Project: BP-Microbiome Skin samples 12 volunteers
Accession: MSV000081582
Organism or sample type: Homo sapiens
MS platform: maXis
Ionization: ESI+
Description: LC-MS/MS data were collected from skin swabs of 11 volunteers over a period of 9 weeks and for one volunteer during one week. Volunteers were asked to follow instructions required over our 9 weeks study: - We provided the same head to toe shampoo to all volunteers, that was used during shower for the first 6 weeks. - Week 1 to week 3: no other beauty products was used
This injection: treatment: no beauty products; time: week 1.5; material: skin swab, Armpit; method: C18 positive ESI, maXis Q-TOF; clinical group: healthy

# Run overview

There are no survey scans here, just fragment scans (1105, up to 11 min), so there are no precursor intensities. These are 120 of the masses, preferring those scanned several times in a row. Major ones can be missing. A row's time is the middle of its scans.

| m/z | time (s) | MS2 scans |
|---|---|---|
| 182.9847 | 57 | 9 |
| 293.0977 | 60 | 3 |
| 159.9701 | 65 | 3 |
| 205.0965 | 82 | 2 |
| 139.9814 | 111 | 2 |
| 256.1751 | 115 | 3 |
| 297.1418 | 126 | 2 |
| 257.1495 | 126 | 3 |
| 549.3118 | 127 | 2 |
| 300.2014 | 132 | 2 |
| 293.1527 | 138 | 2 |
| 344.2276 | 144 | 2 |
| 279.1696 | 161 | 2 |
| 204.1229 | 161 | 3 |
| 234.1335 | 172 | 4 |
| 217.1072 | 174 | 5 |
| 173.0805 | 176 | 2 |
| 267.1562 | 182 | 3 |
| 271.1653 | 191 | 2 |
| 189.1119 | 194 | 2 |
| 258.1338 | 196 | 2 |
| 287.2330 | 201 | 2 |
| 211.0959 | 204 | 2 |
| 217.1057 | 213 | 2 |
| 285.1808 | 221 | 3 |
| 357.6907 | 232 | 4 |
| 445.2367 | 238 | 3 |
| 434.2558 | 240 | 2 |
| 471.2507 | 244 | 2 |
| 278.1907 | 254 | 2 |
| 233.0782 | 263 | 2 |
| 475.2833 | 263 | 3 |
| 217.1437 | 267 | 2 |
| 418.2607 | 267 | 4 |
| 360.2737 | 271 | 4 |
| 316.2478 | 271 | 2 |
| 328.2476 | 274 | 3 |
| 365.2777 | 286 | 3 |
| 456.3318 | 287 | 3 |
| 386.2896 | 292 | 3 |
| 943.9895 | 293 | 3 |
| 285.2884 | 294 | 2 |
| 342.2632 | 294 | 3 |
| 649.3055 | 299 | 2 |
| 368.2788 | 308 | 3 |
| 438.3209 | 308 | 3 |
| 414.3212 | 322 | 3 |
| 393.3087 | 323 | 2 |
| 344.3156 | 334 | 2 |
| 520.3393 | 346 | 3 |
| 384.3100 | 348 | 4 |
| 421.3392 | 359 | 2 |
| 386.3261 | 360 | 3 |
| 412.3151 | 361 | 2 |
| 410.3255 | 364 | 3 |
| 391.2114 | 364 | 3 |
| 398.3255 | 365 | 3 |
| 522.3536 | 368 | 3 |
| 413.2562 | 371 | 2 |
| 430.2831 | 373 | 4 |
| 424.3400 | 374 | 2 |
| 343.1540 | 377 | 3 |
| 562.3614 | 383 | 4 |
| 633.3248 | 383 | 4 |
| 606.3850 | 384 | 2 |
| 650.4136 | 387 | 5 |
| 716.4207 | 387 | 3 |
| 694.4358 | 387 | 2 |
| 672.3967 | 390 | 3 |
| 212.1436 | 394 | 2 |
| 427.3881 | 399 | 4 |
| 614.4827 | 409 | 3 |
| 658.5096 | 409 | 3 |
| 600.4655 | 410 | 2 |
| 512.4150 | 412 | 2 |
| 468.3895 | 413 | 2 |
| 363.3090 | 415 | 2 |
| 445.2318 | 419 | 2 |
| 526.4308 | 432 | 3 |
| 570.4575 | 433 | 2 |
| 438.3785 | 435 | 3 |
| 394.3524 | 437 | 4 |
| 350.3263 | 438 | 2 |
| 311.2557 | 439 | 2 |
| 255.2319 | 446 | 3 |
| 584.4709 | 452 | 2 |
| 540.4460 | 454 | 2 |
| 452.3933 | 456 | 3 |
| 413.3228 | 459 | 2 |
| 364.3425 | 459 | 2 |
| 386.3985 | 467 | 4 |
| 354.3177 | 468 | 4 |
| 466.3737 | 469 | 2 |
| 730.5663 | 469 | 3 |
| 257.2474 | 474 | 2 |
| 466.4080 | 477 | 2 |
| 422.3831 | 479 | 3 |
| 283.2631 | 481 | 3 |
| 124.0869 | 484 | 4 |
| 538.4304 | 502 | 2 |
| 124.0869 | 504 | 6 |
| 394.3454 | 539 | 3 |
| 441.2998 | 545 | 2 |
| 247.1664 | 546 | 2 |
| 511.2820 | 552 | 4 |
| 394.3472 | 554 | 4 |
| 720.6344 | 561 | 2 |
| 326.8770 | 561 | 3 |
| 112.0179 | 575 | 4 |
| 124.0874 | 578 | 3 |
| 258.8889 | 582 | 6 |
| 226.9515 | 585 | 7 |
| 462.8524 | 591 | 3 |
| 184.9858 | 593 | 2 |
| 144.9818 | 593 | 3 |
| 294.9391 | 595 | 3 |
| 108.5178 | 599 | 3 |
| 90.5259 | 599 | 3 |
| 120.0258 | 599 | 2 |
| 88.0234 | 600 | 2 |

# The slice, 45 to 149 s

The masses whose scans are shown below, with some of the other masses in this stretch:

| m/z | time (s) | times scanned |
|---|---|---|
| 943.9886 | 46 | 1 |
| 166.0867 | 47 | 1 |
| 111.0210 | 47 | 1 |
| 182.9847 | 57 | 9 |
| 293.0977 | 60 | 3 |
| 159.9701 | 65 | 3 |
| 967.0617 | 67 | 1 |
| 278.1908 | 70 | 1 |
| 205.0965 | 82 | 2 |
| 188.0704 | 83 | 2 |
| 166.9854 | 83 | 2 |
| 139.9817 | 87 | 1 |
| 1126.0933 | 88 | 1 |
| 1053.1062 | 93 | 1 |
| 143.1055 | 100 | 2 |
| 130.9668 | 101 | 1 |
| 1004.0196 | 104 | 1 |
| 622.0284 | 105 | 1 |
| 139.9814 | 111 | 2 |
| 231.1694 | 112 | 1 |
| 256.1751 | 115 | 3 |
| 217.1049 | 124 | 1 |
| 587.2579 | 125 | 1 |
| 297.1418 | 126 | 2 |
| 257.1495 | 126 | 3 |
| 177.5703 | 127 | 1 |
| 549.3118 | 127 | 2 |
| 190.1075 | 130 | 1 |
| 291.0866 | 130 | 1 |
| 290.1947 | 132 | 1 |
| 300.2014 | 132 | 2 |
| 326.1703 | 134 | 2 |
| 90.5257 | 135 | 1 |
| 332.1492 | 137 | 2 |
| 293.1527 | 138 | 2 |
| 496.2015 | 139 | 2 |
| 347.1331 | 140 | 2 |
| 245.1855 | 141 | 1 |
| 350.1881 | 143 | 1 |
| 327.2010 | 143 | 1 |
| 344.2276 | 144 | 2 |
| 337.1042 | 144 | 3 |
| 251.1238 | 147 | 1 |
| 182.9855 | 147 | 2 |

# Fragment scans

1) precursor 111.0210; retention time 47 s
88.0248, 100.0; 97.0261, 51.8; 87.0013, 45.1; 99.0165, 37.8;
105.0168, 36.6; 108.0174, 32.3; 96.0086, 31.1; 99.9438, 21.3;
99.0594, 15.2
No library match. No formula scored well. By mass alone: 96.0086 C4H2NO2+.

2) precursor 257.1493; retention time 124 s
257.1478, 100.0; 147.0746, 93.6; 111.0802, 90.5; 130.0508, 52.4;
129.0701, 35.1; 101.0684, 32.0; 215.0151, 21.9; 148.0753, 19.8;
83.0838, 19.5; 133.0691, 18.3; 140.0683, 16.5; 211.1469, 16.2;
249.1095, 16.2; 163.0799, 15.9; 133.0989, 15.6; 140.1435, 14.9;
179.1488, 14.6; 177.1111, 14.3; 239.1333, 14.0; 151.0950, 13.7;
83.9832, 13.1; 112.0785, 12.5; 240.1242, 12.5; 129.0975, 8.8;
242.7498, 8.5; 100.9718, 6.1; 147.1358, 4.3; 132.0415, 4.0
C12H21N2O4+; most likely C12H20N2O4 as [M+H]+. No structure assigned.

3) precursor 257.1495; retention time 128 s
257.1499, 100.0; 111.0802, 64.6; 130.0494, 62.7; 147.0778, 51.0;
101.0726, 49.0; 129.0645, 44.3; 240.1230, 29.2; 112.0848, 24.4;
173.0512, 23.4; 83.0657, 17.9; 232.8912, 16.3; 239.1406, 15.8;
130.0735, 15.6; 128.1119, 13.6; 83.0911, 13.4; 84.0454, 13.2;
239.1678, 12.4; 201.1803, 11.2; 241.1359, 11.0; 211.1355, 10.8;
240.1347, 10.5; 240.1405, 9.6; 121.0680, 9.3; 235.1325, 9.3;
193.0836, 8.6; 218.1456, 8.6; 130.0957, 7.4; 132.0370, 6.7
Best ion formula, uncertain: C12H21N2O4+. This scan alone may not settle the call.

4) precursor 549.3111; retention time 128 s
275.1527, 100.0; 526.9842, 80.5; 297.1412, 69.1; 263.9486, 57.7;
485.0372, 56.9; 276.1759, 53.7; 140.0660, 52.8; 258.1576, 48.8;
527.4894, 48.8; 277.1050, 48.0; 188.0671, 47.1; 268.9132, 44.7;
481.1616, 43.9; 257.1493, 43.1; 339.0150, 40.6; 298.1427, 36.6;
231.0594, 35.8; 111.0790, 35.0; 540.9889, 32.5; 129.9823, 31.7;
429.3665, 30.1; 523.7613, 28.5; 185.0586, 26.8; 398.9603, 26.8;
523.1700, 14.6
Ion formula C24H45N4O10+; adduct and structure open. This scan alone may not settle the call.
Fragment ions: 298.1427 = C18H20NO3+; 297.1412 = C9H21N4O7+; 276.1759 = C20H22N+; 275.1527 = C19H19N2+; 257.1493 = C12H21N2O4+; 231.0594 = C8H11N2O6+; 188.0671 = C6H10N3O4+; 185.0586 = C12H9O2+

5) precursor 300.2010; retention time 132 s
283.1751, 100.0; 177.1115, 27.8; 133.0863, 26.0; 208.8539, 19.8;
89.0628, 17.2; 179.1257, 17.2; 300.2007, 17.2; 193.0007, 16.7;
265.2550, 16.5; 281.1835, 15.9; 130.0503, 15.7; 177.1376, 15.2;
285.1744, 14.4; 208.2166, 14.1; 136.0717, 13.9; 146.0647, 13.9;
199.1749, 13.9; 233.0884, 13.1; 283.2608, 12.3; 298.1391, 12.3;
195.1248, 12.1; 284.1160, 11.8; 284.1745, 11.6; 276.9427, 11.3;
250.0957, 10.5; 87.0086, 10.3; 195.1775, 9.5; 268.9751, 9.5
Ion formula C12H30NO7+; adduct and structure open. This scan alone may not settle the call.

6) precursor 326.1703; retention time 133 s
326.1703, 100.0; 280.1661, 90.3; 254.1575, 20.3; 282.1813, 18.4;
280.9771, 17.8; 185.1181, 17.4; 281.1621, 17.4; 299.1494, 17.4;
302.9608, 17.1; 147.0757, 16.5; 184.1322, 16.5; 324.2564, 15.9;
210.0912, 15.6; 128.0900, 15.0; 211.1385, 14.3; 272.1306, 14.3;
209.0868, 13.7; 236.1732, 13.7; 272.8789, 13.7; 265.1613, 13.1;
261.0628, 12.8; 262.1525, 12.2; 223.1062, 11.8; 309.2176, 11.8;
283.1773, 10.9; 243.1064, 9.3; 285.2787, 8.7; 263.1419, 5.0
Best ion formula, uncertain: C15H24N3O5+. This scan alone may not settle the call.

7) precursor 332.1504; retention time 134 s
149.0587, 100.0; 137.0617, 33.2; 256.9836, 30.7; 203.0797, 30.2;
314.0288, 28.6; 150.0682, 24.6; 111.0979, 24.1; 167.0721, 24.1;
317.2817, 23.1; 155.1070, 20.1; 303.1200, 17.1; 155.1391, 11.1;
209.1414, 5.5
Best ion formula, uncertain: C18H22NO5+. This scan alone may not settle the call.
Fragment ions: 303.1200 = C17H19O5+ loss of CH3N; 155.1070 = C9H15O2+; 149.0587 = C9H9O2+

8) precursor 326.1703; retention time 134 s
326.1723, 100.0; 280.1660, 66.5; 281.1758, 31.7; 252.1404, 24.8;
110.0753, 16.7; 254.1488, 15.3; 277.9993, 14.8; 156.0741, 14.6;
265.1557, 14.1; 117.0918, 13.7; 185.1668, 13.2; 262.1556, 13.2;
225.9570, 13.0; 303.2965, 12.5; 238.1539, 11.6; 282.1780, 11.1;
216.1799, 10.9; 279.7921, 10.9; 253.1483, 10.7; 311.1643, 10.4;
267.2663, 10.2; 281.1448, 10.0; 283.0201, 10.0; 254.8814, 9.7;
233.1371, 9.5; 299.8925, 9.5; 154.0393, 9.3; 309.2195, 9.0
Best ion formula, uncertain: C15H24N3O5+. This scan alone may not settle the call.

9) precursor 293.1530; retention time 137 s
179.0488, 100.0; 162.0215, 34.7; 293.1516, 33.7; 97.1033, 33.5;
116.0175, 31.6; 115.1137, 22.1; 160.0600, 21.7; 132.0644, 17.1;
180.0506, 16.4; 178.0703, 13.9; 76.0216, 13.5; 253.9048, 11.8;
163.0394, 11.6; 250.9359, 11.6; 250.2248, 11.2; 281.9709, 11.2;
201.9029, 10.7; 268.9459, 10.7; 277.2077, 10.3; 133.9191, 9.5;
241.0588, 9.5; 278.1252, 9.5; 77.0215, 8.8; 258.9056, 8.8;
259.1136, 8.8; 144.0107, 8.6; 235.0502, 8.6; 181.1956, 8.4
C12H25N2O4S+; most likely C12H24N2O4S as [M+H]+. No structure assigned. Likely class: Carboxylic acids and derivatives.
Fragment ions: 293.1516 = precursor; 179.0488 = C5H11N2O3S+; 162.0215 = C5H8NO3S+; 160.0600 = C6H10NO4+; 144.0107 = C5H6NO2S+; 132.0644 = C5H10NO3+; 116.0175 = C4H6NOS+; 76.0216 = C2H6NS+
Chance of each structure for C12H24N2O4S [M+H]+: S-(1-hydroxy-3-methylhexan-3-yl)-cysteinylglycine, CCCC(C)(CCO)SCC(N)C(=O)NCC(=O)O 44%; CCCC(SCC(N)C(=O)NCC(=O)O)C(C)CO 9%; CCCC(C)(CCO)NC(CS)C(=O)NCC(=O)O 8%; other 39%

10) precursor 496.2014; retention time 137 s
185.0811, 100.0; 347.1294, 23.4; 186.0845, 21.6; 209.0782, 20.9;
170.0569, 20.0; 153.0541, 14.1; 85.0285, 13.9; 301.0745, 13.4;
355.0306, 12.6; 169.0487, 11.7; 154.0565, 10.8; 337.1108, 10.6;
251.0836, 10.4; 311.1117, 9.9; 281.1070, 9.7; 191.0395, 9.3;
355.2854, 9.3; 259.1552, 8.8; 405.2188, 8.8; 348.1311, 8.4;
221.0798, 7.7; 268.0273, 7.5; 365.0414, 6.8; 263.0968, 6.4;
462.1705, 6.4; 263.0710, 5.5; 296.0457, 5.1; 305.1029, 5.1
C20H34NO13+; most likely C20H30O13 as [M+NH4]+. No structure assigned.
Fragment ions: 337.1108 = C13H21O10+; 301.0745 = C9H17O11+; 268.0273 = C7H10NO10+; 263.0710 = C17H11O3+; 259.1552 = C13H23O5+; 221.0798 = C12H13O4+; 185.0811 = C9H13O4+; 169.0487 = C8H9O4+; 153.0541 = C8H9O3+; 85.0285 = C4H5O2+

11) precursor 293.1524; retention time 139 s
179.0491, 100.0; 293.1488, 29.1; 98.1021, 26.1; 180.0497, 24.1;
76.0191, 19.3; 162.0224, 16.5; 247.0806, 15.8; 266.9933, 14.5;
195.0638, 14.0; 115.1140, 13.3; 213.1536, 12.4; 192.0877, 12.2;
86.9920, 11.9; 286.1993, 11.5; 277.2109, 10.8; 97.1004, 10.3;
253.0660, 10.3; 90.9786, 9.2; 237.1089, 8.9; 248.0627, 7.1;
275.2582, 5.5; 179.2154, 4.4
[M+H]+ of C12H24N2O4S; a weak lead is S-(1-hydroxy-3-methylhexan-3-yl)-cysteinylglycine, CCCC(C)(CCO)SCC(N)C(=O)NCC(=O)O or something close to it.

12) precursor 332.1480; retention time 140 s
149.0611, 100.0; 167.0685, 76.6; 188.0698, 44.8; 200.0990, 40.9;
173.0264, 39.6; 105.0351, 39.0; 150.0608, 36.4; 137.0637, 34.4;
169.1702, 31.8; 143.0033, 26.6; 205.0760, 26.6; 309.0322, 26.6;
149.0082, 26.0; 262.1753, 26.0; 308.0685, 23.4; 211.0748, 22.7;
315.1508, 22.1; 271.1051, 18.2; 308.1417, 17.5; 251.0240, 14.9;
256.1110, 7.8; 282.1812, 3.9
Best ion formula, uncertain: C18H22NO5+. This scan alone may not settle the call. Much of the strong signal is not assigned to this ion.

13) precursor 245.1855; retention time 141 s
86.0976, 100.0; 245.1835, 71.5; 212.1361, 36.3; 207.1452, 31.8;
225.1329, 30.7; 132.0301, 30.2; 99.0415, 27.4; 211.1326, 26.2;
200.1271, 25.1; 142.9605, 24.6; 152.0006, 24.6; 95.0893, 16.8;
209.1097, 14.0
Ion formula C12H25N2O3+; adduct and structure open. This scan alone may not settle the call. Much of the strong signal is not assigned to this ion.

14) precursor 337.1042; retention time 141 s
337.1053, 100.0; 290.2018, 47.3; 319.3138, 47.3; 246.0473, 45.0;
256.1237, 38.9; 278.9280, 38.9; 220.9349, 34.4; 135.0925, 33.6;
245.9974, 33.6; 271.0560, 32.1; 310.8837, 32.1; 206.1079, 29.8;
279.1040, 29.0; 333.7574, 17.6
Best ion formula, uncertain: C18H18NaO5+. This ion alone may not settle the call.

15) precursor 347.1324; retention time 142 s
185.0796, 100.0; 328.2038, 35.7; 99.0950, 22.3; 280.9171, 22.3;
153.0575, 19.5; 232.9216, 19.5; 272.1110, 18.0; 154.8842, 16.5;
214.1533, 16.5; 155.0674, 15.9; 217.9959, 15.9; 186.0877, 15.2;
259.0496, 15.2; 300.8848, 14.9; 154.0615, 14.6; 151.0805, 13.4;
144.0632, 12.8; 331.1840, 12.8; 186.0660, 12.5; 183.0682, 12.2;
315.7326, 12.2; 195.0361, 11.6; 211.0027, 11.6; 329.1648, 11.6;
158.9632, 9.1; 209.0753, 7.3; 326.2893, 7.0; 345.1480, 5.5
Ion formula C15H23O9+; adduct and structure open. This scan alone may not settle the call. Much of the strong signal is not assigned to this ion.

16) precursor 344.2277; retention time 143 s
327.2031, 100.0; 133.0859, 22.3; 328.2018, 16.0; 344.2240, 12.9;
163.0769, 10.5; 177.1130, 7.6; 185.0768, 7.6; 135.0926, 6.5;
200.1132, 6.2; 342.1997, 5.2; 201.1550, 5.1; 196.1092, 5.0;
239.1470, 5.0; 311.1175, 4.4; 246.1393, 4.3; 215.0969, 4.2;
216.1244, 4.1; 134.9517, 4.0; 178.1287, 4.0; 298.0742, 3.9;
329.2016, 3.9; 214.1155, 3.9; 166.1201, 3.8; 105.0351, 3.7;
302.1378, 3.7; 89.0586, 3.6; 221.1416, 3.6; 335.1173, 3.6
C14H30O8, seen as [M+NH4]+; assigned to heptaethylene glycol, OCCOCCOCCOCCOCCOCCOCCO. This scan alone may not settle the call.
Fragment ions: 344.2240 = precursor; 327.2031 = C14H31O8+ loss of NH3; 239.1470 = C10H23O6+ from *OCCOCCOCCOCCOCCO; 177.1130 = C8H17O4+ from *CCOCCOCCOCCO; 133.0859 = C6H13O3+ from *CCOCCOCCO
Chance of each structure for C14H30O8 [M+NH4]+: heptaethylene glycol, OCCOCCOCCOCCOCCOCCOCCO 90%; other 10%

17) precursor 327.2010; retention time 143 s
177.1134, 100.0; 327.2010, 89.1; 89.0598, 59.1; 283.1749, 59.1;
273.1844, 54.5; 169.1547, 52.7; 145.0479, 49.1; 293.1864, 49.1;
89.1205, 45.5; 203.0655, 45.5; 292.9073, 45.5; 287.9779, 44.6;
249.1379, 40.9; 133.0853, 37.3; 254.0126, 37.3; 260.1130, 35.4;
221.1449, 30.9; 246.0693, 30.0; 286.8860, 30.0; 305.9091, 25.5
Comes out with scan 16, and the two masses fit one molecule, C14H30O8, as [M+NH4]+ there and [M+H]+ here. Likely heptaethylene glycol, OCCOCCOCCOCCOCCOCCOCCO (C14H30O8, [M+H]+). Much of the strong signal is not assigned to this ion.

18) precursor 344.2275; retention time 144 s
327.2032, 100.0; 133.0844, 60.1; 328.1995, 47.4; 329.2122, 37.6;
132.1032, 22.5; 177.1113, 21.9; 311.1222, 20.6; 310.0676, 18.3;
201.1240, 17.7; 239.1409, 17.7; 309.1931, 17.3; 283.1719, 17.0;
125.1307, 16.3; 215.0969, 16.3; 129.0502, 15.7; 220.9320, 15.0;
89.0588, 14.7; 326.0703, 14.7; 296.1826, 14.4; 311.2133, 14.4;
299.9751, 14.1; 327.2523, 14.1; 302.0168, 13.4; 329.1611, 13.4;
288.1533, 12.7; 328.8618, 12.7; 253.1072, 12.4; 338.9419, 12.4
Ion formula C14H34NO8+; adduct and structure open. This scan alone may not settle the call. Much of the strong signal is not assigned to this ion.

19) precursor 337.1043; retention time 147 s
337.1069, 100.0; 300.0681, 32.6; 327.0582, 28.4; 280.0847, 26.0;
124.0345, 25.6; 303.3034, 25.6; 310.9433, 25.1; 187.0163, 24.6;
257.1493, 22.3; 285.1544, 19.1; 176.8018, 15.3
Best ion formula, uncertain: C18H18NaO5+. This ion alone may not settle the call. Much of the strong signal is not assigned to this ion.

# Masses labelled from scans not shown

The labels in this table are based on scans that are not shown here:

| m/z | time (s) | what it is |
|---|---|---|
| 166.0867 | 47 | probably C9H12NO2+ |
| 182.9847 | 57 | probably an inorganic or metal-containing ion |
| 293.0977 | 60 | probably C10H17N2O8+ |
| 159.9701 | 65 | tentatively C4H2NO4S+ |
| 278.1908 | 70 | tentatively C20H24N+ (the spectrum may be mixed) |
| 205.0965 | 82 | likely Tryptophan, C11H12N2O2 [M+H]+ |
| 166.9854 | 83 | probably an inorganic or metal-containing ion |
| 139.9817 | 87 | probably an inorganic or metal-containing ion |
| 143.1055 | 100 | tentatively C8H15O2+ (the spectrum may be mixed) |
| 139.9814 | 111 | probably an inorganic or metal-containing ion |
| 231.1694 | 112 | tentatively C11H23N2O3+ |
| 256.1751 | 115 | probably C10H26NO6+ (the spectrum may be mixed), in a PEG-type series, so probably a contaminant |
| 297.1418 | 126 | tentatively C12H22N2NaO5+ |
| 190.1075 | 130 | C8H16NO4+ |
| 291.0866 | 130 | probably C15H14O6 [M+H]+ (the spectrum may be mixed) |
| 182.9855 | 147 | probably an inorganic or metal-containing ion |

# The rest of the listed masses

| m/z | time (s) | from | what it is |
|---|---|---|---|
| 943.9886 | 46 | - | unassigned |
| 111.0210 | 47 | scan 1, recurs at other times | unassigned (perhaps background, or a peak's tail) |
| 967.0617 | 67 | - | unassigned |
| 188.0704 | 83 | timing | probably [M+H-NH3]+ of the molecule that gives 205.0965 (likely Tryptophan) |
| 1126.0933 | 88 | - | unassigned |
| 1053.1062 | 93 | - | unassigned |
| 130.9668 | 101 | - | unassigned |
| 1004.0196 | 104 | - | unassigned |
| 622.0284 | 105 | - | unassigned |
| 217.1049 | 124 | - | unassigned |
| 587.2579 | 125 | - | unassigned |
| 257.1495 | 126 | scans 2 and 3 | probably C12H20N2O4 [M+H]+ |
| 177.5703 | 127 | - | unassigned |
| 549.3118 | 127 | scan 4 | probably C24H45N4O10+ |
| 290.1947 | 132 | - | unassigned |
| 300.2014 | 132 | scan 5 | probably C12H30NO7+, in a PEG-type series, so probably a contaminant |
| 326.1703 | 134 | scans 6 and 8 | tentatively C15H24N3O5+ |
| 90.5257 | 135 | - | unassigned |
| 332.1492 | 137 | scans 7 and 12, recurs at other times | tentatively C18H22NO5+ (perhaps background, or a peak's tail) |
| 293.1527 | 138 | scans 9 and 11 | tentatively S-(1-hydroxy-3-methylhexan-3-yl)-cysteinylglycine or an isomer, C12H24N2O4S [M+H]+ |
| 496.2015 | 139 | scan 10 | probably C20H30O13 [M+NH4]+ |
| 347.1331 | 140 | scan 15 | probably C15H23O9+ (the spectrum may be mixed) |
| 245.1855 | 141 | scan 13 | probably C12H25N2O3+ (the spectrum may be mixed) |
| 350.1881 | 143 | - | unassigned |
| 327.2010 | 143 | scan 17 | likely heptaethylene glycol, C14H30O8 [M+H]+ (the spectrum may be mixed), usually a lab contaminant |
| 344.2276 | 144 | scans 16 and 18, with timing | probably [M+NH4]+ of the molecule that gives 327.2010 (likely heptaethylene glycol), usually a lab contaminant |
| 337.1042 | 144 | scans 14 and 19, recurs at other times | tentatively C18H18NaO5+ (perhaps background, or a peak's tail) |
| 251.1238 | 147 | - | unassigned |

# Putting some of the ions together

- At 82 s, 2 masses probably come from one molecule, likely Tryptophan (C11H12N2O2): 205.0965 [M+H]+ and 188.0704 [M+H-NH3]+.
- At 143 s, 2 masses probably come from one molecule, likely heptaethylene glycol (C14H30O8), usually a lab contaminant: 327.2010 [M+H]+ and 344.2276 [M+NH4]+.